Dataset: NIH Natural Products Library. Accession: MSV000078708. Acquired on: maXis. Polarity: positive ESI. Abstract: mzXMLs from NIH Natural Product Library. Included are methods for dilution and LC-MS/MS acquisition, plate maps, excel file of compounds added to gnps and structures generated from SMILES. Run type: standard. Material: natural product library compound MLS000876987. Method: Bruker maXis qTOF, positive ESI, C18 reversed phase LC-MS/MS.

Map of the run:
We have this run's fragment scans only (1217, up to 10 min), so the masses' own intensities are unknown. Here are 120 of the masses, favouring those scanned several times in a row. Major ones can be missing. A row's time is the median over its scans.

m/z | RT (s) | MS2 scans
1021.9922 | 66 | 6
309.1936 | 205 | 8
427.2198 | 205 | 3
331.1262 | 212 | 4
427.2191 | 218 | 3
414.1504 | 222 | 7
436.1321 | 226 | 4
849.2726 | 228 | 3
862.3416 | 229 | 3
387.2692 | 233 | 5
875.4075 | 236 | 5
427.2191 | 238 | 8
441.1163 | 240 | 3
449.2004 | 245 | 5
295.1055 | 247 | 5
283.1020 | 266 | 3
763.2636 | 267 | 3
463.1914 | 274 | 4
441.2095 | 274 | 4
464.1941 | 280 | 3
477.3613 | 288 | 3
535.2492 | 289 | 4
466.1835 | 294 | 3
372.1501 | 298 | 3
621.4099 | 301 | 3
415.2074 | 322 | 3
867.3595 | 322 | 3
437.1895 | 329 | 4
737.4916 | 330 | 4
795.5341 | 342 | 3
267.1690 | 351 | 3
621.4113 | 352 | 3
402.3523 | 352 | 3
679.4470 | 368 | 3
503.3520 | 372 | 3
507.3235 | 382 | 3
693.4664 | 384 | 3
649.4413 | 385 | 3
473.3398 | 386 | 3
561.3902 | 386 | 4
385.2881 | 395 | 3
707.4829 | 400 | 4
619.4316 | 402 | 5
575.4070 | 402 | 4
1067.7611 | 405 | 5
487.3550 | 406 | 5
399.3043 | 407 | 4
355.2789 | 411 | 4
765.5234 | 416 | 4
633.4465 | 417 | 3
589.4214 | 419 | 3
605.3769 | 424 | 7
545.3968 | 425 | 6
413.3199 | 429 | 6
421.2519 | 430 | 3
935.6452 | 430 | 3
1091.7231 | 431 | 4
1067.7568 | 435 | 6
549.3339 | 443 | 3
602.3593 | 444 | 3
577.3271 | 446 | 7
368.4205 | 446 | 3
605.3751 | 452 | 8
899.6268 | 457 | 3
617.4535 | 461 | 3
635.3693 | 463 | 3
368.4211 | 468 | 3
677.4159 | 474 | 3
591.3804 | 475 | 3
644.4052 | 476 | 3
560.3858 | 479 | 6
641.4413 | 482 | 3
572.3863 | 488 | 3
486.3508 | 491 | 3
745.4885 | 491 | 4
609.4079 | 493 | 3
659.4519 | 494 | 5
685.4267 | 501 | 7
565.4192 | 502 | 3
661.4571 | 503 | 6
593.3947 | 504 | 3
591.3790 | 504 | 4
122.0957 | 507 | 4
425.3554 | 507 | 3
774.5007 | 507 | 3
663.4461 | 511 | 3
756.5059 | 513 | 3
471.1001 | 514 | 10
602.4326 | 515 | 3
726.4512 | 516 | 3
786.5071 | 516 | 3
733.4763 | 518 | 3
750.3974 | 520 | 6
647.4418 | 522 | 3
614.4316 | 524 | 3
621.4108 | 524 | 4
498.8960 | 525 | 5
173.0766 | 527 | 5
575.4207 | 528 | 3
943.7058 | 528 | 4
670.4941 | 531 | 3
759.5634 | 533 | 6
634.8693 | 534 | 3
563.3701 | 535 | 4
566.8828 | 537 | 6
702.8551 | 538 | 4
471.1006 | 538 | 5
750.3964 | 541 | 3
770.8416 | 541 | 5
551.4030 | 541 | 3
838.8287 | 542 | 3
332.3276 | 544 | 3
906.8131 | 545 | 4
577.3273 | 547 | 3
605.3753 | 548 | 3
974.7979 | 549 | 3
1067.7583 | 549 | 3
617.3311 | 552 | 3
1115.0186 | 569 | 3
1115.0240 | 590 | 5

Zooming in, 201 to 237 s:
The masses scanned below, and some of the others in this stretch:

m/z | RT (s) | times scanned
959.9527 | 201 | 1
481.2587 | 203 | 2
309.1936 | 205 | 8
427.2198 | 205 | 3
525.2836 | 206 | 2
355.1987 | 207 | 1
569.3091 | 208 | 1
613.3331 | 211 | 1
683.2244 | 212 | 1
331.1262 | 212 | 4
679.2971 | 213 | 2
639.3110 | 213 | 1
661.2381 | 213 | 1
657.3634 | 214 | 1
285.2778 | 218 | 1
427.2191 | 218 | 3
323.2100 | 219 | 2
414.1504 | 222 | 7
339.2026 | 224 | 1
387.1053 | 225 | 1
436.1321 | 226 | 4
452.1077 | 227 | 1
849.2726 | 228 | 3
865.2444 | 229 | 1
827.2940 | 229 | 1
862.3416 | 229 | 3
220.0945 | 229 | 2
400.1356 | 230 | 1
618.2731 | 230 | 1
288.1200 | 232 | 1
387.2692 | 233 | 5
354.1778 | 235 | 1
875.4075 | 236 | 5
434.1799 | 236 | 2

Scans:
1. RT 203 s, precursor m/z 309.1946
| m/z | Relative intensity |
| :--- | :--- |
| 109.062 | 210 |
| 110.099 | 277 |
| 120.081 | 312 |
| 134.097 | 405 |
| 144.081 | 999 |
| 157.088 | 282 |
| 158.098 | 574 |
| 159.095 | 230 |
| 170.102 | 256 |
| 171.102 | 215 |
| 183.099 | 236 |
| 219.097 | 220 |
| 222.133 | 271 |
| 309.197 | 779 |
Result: Ion formula C20H25N2O+; adduct and structure open. Much of the strong signal is not assigned to this ion.

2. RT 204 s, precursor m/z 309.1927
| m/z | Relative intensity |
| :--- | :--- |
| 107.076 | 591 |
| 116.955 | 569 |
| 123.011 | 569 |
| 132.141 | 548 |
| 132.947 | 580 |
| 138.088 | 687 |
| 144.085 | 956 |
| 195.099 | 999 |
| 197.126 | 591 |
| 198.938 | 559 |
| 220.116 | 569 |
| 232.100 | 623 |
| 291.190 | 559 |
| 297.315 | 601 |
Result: Ion formula probably C20H25N2O+. This scan alone may not settle the call. Much of the strong signal is not assigned to this ion.

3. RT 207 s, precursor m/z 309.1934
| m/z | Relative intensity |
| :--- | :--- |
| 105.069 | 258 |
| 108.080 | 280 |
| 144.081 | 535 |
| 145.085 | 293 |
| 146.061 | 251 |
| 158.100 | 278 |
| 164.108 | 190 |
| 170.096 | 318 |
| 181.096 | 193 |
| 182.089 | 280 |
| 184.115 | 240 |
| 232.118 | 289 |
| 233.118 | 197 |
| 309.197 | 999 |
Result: Ion formula C20H25N2O+; adduct and structure open. This scan alone may not settle the call. Much of the strong signal is not assigned to this ion.

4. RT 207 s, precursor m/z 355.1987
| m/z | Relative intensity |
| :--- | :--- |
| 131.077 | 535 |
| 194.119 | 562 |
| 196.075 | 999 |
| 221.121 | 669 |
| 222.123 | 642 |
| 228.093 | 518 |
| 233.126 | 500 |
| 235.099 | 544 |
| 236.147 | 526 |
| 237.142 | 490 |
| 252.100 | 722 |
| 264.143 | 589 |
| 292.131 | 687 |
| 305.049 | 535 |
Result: Ion formula probably C21H27N2O3+. This scan alone may not settle the call.
Peak formulas, by exact mass:
292.131: C19H18NO2+
252.100: C16H14NO2+
237.142: C16H17N2+
196.075: C13H10NO+
194.119: C11H16NO2+

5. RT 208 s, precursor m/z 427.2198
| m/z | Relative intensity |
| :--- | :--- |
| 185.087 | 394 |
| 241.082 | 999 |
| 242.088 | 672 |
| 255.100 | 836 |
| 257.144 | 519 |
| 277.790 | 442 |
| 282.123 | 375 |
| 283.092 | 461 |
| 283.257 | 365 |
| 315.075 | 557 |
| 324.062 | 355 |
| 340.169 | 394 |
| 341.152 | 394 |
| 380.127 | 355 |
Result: Ion formula C24H31N2O5+; adduct and structure open. This scan alone may not settle the call. Much of the strong signal is not assigned to this ion.

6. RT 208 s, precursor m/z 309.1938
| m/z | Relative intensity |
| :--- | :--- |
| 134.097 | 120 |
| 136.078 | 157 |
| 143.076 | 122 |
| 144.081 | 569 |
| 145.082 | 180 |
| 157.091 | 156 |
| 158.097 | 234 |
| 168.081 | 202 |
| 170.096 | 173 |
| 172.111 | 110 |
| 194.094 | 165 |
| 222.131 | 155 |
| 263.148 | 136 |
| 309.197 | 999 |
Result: Ion formula probably C20H25N2O+.

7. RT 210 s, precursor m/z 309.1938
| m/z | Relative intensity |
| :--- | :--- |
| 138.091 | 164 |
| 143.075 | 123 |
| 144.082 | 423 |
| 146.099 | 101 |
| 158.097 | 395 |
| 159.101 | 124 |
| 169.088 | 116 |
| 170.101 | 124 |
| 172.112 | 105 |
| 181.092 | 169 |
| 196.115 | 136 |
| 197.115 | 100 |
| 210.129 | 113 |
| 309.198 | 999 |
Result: Ion formula C20H25N2O+; adduct and structure open.
Peak formulas, by exact mass:
309.198: precursor
210.129: C15H16N+ loss of C5H9NO
196.115: C14H14N+
172.112: C12H14N+
158.097: C11H12N+
144.082: C10H10N+
138.091: C8H12NO+

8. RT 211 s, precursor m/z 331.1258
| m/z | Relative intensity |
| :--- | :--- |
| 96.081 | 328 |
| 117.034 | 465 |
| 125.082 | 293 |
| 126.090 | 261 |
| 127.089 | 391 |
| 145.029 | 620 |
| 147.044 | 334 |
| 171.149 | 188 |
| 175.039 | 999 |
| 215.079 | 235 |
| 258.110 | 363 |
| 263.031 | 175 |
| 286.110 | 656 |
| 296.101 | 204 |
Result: Tentatively 1-[2-(2-oxochromen-7-yl)oxyacetyl]piperidine-4-carboxamide, NC(=O)C1CCN(C(=O)COc2ccc3ccc(=O)oc3c2)CC1 or a related isomer (C17H18N2O5, [M+H]+).
Peak formulas, by exact mass:
286.110: C16H16NO4+ loss of CH3NO
258.110: C15H16NO3+ loss of C2H3NO2
175.039: C10H7O3+
147.044: C9H7O2+
145.029: C9H5O2+
117.034: C8H5O+
96.081: C6H10N+
Ranked candidates for C17H18N2O5 [M+H]+:
1-[2-(2-oxochromen-7-yl)oxyacetyl]piperidine-4-carboxamide, NC(=O)C1CCN(C(=O)COc2ccc3ccc(=O)oc3c2)CC1 0.15
something else 0.85

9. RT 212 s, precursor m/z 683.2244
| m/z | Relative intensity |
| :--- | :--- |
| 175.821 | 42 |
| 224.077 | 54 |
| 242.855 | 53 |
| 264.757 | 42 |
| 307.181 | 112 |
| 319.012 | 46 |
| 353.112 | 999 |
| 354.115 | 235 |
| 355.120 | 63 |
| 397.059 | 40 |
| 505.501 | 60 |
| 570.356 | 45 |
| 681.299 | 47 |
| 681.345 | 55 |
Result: Appears at about the same time as scan 8, and together they fit one molecule, C17H18N2O5, as [M+H]+ there and [2M+Na]+ here. Tentatively 1-[2-(2-oxochromen-7-yl)oxyacetyl]piperidine-4-carboxamide, NC(=O)C1CCN(C(=O)COc2ccc3ccc(=O)oc3c2)CC1 or a related isomer (C17H18N2O5, [2M+Na]+). This ion alone may not settle the call.
Peak formulas, by exact mass:
224.077: C7H14NO7+

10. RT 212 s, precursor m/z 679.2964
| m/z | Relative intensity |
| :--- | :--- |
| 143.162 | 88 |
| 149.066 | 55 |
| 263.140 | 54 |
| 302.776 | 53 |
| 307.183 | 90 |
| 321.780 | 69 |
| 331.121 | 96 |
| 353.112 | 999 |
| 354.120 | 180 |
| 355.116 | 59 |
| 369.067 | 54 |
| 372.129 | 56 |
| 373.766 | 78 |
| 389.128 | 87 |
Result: No confident formula. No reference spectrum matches.

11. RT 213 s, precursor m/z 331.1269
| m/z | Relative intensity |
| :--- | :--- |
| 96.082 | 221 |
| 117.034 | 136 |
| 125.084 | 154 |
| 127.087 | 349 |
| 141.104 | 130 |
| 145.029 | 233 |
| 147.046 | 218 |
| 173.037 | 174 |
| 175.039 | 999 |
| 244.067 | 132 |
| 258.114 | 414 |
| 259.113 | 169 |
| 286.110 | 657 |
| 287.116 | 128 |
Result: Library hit: NC(=O)C1CCN(C(=O)COc2ccc3ccc(=O)oc3c2)CC1; C17H18N2O5; [M+H]+.
Peak formulas, by exact mass:
286.110: C16H16NO4+ loss of CH3NO
258.114: C15H16NO3+ loss of C2H3NO2
175.039: C10H7O3+
173.037: C9H5N2O2+
147.046: C9H7O2+
145.029: C9H5O2+
141.104: C7H13N2O+
127.087: C6H11N2O+
117.034: C8H5O+
96.082: C6H10N+

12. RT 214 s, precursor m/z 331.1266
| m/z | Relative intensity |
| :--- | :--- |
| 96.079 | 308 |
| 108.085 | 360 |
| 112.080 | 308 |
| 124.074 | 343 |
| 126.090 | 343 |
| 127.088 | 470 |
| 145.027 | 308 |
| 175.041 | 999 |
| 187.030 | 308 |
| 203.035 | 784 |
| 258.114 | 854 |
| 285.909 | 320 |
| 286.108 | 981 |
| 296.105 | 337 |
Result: [M+H]+ of C17H18N2O5; probably 1-[2-(2-oxochromen-7-yl)oxyacetyl]piperidine-4-carboxamide, NC(=O)C1CCN(C(=O)COc2ccc3ccc(=O)oc3c2)CC1 or a near isomer.
Peak formulas, by exact mass:
286.108: C16H16NO4+ loss of CH3NO
258.114: C15H16NO3+ loss of C2H3NO2
203.035: C11H7O4+
175.041: C10H7O3+
145.027: C4H5N2O4+
127.088: C6H11N2O+
126.090: C7H12NO+
124.074: C7H10NO+
Ranked candidates for C17H18N2O5 [M+H]+:
1-[2-(2-oxochromen-7-yl)oxyacetyl]piperidine-4-carboxamide, NC(=O)C1CCN(C(=O)COc2ccc3ccc(=O)oc3c2)CC1 0.34
1-[2-(2-oxochromen-7-yl)oxyacetyl]piperidine-2-carboxamide, NC(=O)C1CCCCN1C(=O)COc1ccc2ccc(=O)oc2c1 0.10
something else 0.56

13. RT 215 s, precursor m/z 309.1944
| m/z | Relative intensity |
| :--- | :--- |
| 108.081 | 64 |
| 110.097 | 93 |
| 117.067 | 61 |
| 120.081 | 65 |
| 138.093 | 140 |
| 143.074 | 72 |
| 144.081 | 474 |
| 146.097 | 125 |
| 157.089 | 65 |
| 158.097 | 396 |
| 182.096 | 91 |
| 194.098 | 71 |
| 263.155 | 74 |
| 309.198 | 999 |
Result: Putatively Tetraphyllicine (C20H24N2O, [M+H]+): CC=C1CN2C3CC45c6ccccc6N(C)C4C2CC1C3C5O.
Peak formulas, by exact mass:
309.198: precursor
263.155: C18H19N2+ loss of C2H6O
194.098: C14H12N+
182.096: C13H12N+
158.097: C11H12N+
146.097: C10H12N+
144.081: C10H10N+
138.093: C8H12NO+
120.081: C8H10N+
110.097: C7H12N+
108.081: C7H10N+

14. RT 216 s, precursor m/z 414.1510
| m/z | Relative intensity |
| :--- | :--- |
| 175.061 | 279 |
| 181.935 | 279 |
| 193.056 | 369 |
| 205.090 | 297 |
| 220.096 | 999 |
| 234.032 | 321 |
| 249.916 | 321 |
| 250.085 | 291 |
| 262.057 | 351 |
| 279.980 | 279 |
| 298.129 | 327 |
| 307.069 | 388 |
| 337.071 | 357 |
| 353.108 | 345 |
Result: Tentatively Noscapine, COc1ccc2c(c1OC)C(=O)OC2C1c2c(cc3c(c2OC)OCO3)CCN1C (C22H23NO7, [M+H]+).
Peak formulas, by exact mass:
337.071: C19H13O6+
298.129: C14H20NO6+
250.085: C16H12NO2+
220.096: C12H14NO3+
175.061: C7H11O5+
Ranked candidates for C22H23NO7 [M+H]+:
Noscapine, COc1ccc2c(c1OC)C(=O)OC2C1c2c(cc3c(c2OC)OCO3)CCN1C 0.56
COc1ccc2c(c1OC)C(C1c3c(cc4c(c3OC)OCO4)CCN1C)OC2=O 0.03
something else 0.41

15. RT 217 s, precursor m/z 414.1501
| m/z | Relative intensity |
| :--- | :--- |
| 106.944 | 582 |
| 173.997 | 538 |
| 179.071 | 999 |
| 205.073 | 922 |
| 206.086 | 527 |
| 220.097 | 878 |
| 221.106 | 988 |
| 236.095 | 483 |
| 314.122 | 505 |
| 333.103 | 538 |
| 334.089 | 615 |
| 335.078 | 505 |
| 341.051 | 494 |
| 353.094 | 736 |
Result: Tentatively Noscapine, COc1ccc2c(c1OC)C(=O)OC2C1c2c(cc3c(c2OC)OCO3)CCN1C (C22H23NO7, [M+H]+). This scan alone may not settle the call.
Peak formulas, by exact mass:
236.095: C12H14NO4+
220.097: C12H14NO3+
205.073: C8H13O6+
179.071: C10H11O3+
Ranked candidates for C22H23NO7 [M+H]+:
Noscapine, COc1ccc2c(c1OC)C(=O)OC2C1c2c(cc3c(c2OC)OCO3)CCN1C 0.52
COc1ccc2c(c1OC)C(C1c3c(cc4c(c3OC)OCO4)CCN1C)OC2=O 0.17
COc1c(CO)ccc2c1C(=O)OC2C1c2c(cc3c(c2OC)OCO3)CCN1C 0.03
something else 0.28

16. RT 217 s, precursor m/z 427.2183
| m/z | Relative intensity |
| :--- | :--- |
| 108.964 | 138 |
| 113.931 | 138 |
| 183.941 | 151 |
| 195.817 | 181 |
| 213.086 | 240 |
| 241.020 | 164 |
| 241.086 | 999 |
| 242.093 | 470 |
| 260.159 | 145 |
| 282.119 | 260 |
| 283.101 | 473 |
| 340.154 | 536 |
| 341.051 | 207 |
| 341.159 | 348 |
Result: Tentatively Cc1coc2c(C)c3oc(=O)c(CCC(=O)NCCCN4CCOCC4)c(C)c3cc12 or a related isomer (C24H30N2O5, [M+H]+).
Peak formulas, by exact mass:
340.154: C20H22NO4+ loss of C4H9NO
241.086: C15H13O3+
213.086: C9H13N2O4+
Ranked candidates for C24H30N2O5 [M+H]+:
Cc1coc2c(C)c3oc(=O)c(CCC(=O)NCCCN4CCOCC4)c(C)c3cc12 0.34
Cc1oc2cc3oc(=O)c(CCC(=O)NCCCN4CCOCC4)c(C)c3cc2c1C 0.12
something else 0.54

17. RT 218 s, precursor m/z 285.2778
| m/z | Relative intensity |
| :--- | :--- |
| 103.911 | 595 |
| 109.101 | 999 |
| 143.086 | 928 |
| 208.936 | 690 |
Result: Ion formula probably C18H37O2+.

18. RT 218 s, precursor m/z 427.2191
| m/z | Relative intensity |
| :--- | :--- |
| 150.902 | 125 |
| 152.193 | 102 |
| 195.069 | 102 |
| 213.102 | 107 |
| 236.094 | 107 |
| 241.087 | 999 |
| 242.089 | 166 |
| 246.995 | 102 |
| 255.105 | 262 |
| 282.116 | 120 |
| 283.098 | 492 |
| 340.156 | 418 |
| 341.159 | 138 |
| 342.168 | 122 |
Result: C24H31N2O5+; most likely C24H30N2O5 as [M+H]+. No structure assigned.
Peak formulas, by exact mass:
342.168: C20H24NO4+ loss of C4H7NO
340.156: C20H22NO4+ loss of C4H9NO
283.098: C17H15O4+
282.116: C17H16NO3+
255.105: C16H15O3+
241.087: C15H13O3+
236.094: C12H14NO4+
213.102: C13H13N2O+
Ranked candidates for C24H30N2O5 [M+H]+:
Cc1oc2cc3oc(=O)c(CCC(=O)NCCCN4CCOCC4)c(C)c3cc2c1C 0.12
Cc1coc2c(C)c3oc(=O)c(CCC(=O)NCCCN4CCOCC4)c(C)c3cc12 0.08
something else 0.80

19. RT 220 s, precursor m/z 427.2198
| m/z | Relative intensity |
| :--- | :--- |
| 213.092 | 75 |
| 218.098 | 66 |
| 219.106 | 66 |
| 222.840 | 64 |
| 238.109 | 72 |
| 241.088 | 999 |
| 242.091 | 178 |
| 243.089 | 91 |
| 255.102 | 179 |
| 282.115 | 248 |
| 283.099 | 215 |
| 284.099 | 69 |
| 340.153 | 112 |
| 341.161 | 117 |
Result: C24H31N2O5+; most likely C24H30N2O5 as [M+H]+. No structure assigned.
Peak formulas, by exact mass:
340.153: C20H22NO4+ loss of C4H9NO
283.099: C17H15O4+
282.115: C17H16NO3+
255.102: C16H15O3+
241.088: C15H13O3+
238.109: C12H16NO4+
218.098: C16H12N+
213.092: C14H13O2+
Ranked candidates for C24H30N2O5 [M+H]+:
Cc1oc2cc3oc(=O)c(CCC(=O)NCCCN4CCOCC4)c(C)c3cc2c1C 0.12
Cc1coc2c(C)c3oc(=O)c(CCC(=O)NCCCN4CCOCC4)c(C)c3cc12 0.08
something else 0.80

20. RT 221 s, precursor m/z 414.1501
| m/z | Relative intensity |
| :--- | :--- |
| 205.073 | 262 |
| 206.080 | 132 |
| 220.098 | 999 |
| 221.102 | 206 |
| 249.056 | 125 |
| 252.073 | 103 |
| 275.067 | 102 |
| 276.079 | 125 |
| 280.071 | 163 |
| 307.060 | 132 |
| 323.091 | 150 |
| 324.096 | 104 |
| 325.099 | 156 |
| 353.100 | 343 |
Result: [M+H]+ of C22H23NO7; probably Noscapine, COc1ccc2c(c1OC)C(=O)OC2C1c2c(cc3c(c2OC)OCO3)CCN1C or a near isomer.
Peak formulas, by exact mass:
353.100: C20H17O6+ loss of C2H7NO
323.091: C19H15O5+ loss of C3H9NO2
249.056: C16H9O3+
220.098: C12H14NO3+
205.073: C8H13O6+
Ranked candidates for C22H23NO7 [M+H]+:
Noscapine, COc1ccc2c(c1OC)C(=O)OC2C1c2c(cc3c(c2OC)OCO3)CCN1C 0.36
COc1ccc2c(c1OC)C(C1c3c(cc4c(c3OC)OCO4)CCN1C)OC2=O 0.27
something else 0.37

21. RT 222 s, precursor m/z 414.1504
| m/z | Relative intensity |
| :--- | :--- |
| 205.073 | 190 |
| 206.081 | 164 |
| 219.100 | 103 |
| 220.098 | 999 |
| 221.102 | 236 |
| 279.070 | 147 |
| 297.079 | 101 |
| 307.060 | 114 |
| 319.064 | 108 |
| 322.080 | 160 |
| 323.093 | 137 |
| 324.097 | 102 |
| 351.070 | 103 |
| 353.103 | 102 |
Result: Tentatively Noscapine, COc1ccc2c(c1OC)C(=O)OC2C1c2c(cc3c(c2OC)OCO3)CCN1C (C22H23NO7, [M+H]+).
Peak formulas, by exact mass:
353.103: C20H17O6+ loss of C2H7NO
323.093: C19H15O5+ loss of C3H9NO2
319.064: C19H11O5+
220.098: C12H14NO3+
219.100: C13H15O3+
206.081: C11H12NO3+
205.073: C8H13O6+
Ranked candidates for C22H23NO7 [M+H]+:
Noscapine, COc1ccc2c(c1OC)C(=O)OC2C1c2c(cc3c(c2OC)OCO3)CCN1C 0.56
COc1ccc2c(c1OC)C(C1c3c(cc4c(c3OC)OCO4)CCN1C)OC2=O 0.20
COc1c(CO)ccc2c1C(=O)OC2C1c2c(cc3c(c2OC)OCO3)CCN1C 0.03
something else 0.21

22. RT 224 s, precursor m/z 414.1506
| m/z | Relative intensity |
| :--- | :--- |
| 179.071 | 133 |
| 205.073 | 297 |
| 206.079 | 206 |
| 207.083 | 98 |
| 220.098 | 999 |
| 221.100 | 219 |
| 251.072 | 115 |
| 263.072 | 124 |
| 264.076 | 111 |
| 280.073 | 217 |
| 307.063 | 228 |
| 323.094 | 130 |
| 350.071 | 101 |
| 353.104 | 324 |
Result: Level 3: C22H23NO7 | [M+H]+ | Noscapine or isomer | CN1CCc2cc3c(c(OC)c2C1C1OC(=O)c2c1ccc(OC)c2OC)OCO3.
Peak formulas, by exact mass:
353.104: C20H17O6+ loss of C2H7NO
323.094: C19H15O5+ loss of C3H9NO2
263.072: C17H11O3+
251.072: C16H11O3+
220.098: C12H14NO3+
205.073: C8H13O6+
179.071: C10H11O3+

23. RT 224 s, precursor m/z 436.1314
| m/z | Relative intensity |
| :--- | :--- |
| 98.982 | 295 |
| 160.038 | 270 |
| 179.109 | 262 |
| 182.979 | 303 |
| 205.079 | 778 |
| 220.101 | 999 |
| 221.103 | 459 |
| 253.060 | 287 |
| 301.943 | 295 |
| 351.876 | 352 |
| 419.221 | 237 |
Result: Elutes with scan 20, and together they fit one molecule, C22H23NO7, as [M+H]+ there and [M+Na]+ here. That would make the ion C22H23NNaO7+.

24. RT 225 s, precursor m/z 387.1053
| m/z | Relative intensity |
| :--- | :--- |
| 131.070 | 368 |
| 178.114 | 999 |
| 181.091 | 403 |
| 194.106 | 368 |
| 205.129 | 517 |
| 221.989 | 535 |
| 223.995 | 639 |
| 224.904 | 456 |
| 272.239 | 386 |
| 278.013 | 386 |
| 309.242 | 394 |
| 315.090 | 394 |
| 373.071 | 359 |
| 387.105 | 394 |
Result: Ion formula probably C18H20NaO8+. This ion alone may not settle the call. Much of the strong signal is not assigned to this ion.

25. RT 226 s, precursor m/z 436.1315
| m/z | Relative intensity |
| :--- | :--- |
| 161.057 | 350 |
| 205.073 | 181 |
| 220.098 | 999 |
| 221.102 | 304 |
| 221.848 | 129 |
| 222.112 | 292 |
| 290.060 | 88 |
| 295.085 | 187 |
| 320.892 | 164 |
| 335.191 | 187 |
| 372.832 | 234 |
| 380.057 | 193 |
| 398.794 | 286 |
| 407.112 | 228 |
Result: Elutes with scan 20, and together they fit one molecule, C22H23NO7, as [M+H]+ there and [M+Na]+ here. Tentatively Noscapine, COc1ccc2c(c1OC)C(=O)OC2C1c2c(cc3c(c2OC)OCO3)CCN1C or a related isomer (C22H23NO7, [M+Na]+). This scan alone may not settle the call.
Peak formulas, by exact mass:
407.112: C21H20NaO7+ loss of CH3N
220.098: C12H14NO3+
205.073: C8H13O6+
161.057: C8H10NaO2+
Ranked candidates for C22H23NO7 [M+Na]+:
Noscapine, COc1ccc2c(c1OC)C(=O)OC2C1c2c(cc3c(c2OC)OCO3)CCN1C 0.23
COc1ccc2c(c1OC)C(C1c3c(cc4c(c3OC)OCO4)CCN1C)OC2=O 0.05
something else 0.72

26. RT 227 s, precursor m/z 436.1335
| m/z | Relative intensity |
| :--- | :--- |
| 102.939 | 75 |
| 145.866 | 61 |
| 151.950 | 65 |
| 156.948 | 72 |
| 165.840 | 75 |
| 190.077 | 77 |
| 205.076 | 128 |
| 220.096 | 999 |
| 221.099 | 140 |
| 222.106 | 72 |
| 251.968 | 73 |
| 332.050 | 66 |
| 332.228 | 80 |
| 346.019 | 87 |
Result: Comes out with scan 20, and the two masses fit one molecule, C22H23NO7, as [M+H]+ there and [M+Na]+ here. [M+Na]+ of C22H23NO7; probably Noscapine, COc1ccc2c(c1OC)C(=O)OC2C1c2c(cc3c(c2OC)OCO3)CCN1C or a near isomer.
Peak formulas, by exact mass:
332.050: C17H11NNaO5+
Ranked candidates for C22H23NO7 [M+Na]+:
Noscapine, COc1ccc2c(c1OC)C(=O)OC2C1c2c(cc3c(c2OC)OCO3)CCN1C 0.36
COc1ccc2c(c1OC)C(C1c3c(cc4c(c3OC)OCO4)CCN1C)OC2=O 0.16
COc1c(CO)ccc2c1C(=O)OC2C1c2c(cc3c(c2OC)OCO3)CCN1C 0.05
COc1cc2c(cc1OC)C(C1c3c(cc4c(c3OC)OCO4)CCN1C)OC2=O 0.04
COc1ccc2c(c1OC)C(=O)OC2C1Cc2c(cc3c(c2OC)OCO3)CN1C 0.03
something else 0.36

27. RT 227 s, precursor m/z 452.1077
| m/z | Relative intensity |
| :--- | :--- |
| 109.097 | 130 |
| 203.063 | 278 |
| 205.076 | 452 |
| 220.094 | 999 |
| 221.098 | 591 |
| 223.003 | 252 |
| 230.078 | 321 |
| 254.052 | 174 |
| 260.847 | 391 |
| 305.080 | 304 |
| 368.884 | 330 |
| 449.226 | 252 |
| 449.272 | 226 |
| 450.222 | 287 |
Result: Comes out with scan 20, and the two masses fit one molecule, C22H23NO7, as [M+H]+ there and [M+K]+ here. Tentatively Noscapine, COc1ccc2c(c1OC)C(=O)OC2C1c2c(cc3c(c2OC)OCO3)CCN1C or a related isomer (C22H23NO7, [M+K]+).
Peak formulas, by exact mass:
221.098: C16H13O+
Ranked candidates for C22H23NO7 [M+K]+:
Noscapine, COc1ccc2c(c1OC)C(=O)OC2C1c2c(cc3c(c2OC)OCO3)CCN1C 0.33
COc1ccc2c(c1OC)C(C1c3c(cc4c(c3OC)OCO4)CCN1C)OC2=O 0.03
something else 0.64

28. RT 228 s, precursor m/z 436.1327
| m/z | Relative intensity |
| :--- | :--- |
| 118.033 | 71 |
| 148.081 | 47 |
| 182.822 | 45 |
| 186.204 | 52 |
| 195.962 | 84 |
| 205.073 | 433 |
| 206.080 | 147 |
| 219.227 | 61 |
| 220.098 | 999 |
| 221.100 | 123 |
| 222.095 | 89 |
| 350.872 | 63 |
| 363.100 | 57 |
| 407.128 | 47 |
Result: Elutes with scan 20, and the two masses fit one molecule, C22H23NO7, as [M+H]+ there and [M+Na]+ here. Formula C22H23NO7, ion [M+Na]+. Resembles Noscapine (COc1ccc2c(c1OC)C(=O)OC2C1c2c(cc3c(c2OC)OCO3)CCN1C) but not peak for peak; possibly an isomer.
Peak formulas, by exact mass:
205.073: C8H13O6+

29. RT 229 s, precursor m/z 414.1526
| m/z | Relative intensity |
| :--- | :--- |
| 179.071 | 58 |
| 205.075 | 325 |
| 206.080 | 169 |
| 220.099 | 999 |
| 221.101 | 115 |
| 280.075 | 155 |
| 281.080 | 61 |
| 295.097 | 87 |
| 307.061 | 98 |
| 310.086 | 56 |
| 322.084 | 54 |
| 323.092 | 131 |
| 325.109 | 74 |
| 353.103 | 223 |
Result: Neutral formula C22H23NO7 ([M+H]+); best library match Noscapine, SMILES COc1ccc2c(c1OC)C(=O)OC2C1c2c(cc3c(c2OC)OCO3)CCN1C.
Peak formulas, by exact mass:
353.103: C20H17O6+ loss of C2H7NO
325.109: C19H17O5+ loss of C3H7NO2
323.092: C19H15O5+ loss of C3H9NO2
310.086: C21H12NO2+
295.097: C18H15O4+
220.099: C12H14NO3+
206.080: C11H12NO3+
179.071: C10H11O3+

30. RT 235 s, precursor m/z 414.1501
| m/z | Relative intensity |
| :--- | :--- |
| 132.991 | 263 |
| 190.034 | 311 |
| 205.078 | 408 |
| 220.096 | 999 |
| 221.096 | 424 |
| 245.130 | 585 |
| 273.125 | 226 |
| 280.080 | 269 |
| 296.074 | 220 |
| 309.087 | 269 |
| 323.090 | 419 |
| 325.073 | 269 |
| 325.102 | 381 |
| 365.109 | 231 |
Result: Tentatively Noscapine, COc1ccc2c(c1OC)C(=O)OC2C1c2c(cc3c(c2OC)OCO3)CCN1C (C22H23NO7, [M+H]+).
Peak formulas, by exact mass:
325.073: C18H13O6+ loss of C4H11NO
323.090: C19H15O5+ loss of C3H9NO2
280.080: C13H14NO6+
245.130: C19H17+
221.096: C16H13O+
220.096: C12H14NO3+
190.034: C6H8NO6+
Ranked candidates for C22H23NO7 [M+H]+:
Noscapine, COc1ccc2c(c1OC)C(=O)OC2C1c2c(cc3c(c2OC)OCO3)CCN1C 0.56
COc1ccc2c(c1OC)C(C1c3c(cc4c(c3OC)OCO4)CCN1C)OC2=O 0.05
something else 0.39

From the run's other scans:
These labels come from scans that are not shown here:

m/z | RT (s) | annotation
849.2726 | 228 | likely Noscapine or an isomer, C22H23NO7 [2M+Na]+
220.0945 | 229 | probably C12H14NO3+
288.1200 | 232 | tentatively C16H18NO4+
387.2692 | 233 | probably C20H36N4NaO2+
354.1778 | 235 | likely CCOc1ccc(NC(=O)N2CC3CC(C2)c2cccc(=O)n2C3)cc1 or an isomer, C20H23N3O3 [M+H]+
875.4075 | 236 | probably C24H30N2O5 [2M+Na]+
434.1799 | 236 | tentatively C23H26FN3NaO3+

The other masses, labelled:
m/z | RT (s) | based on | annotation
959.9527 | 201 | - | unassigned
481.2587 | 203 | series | probably an ethoxylated polymer, one of a series with steps of C2H4O
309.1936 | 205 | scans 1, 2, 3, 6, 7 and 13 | putatively Tetraphyllicine, C20H24N2O [M+H]+
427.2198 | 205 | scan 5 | probably C24H31N2O5+ (the spectrum may be mixed)
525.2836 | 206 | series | probably an ethoxylated polymer, one of a series with steps of C2H4O
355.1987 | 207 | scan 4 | tentatively C21H27N2O3+
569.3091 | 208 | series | probably an ethoxylated polymer, one of a series with steps of C2H4O
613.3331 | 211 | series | probably an ethoxylated polymer, one of a series with steps of C2H4O
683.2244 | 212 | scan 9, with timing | tentatively 1-[2-(2-oxochromen-7-yl)oxyacetyl]piperidine-4-carboxamide or an isomer, C17H18N2O5 [2M+Na]+, though it may just be [2M+Na]+ of the molecule that gives 331.1262 (putatively NC(=O)C1CCN(C(=O)COc2ccc3ccc(=O)oc3c2)CC1)
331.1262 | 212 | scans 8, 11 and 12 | putatively NC(=O)C1CCN(C(=O)COc2ccc3ccc(=O)oc3c2)CC1, C17H18N2O5 [M+H]+
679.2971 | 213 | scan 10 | unassigned
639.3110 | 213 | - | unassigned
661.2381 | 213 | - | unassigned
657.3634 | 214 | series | probably an ethoxylated polymer, one of a series with steps of C2H4O
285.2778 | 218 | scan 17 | tentatively C18H37O2+
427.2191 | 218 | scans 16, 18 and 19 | tentatively Cc1coc2c(C)c3oc(=O)c(CCC(=O)NCCCN4CCOCC4)c(C)c3cc12 or an isomer, C24H30N2O5 [M+H]+
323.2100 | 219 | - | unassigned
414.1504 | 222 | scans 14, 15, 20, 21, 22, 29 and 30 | likely Noscapine or an isomer, C22H23NO7 [M+H]+
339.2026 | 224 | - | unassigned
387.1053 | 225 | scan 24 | tentatively C18H20NaO8+ (the spectrum may be mixed)
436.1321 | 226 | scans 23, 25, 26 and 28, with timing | probably [M+Na]+ of the molecule that gives 414.1504 (likely Noscapine or an isomer)
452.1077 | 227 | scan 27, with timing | probably [M+K]+ of the molecule that gives 414.1504 (likely Noscapine or an isomer)
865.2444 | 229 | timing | probably [2M+K]+ of the molecule that gives 849.2726 (likely Noscapine or an isomer)
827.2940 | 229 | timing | probably [2M+H]+ of the molecule that gives 849.2726 (likely Noscapine or an isomer)
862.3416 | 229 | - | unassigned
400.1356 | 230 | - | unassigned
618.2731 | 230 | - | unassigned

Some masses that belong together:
- At 222 s, 3 masses probably come from one molecule, likely Noscapine or an isomer (C22H23NO7): 414.1504 [M+H]+, 436.1321 [M+Na]+ and 452.1077 [M+K]+.
- At 228 s, 3 masses probably come from one molecule, likely Noscapine or an isomer (C22H23NO7): 849.2726 [2M+Na]+, 827.2940 [2M+H]+ and 865.2444 [2M+K]+.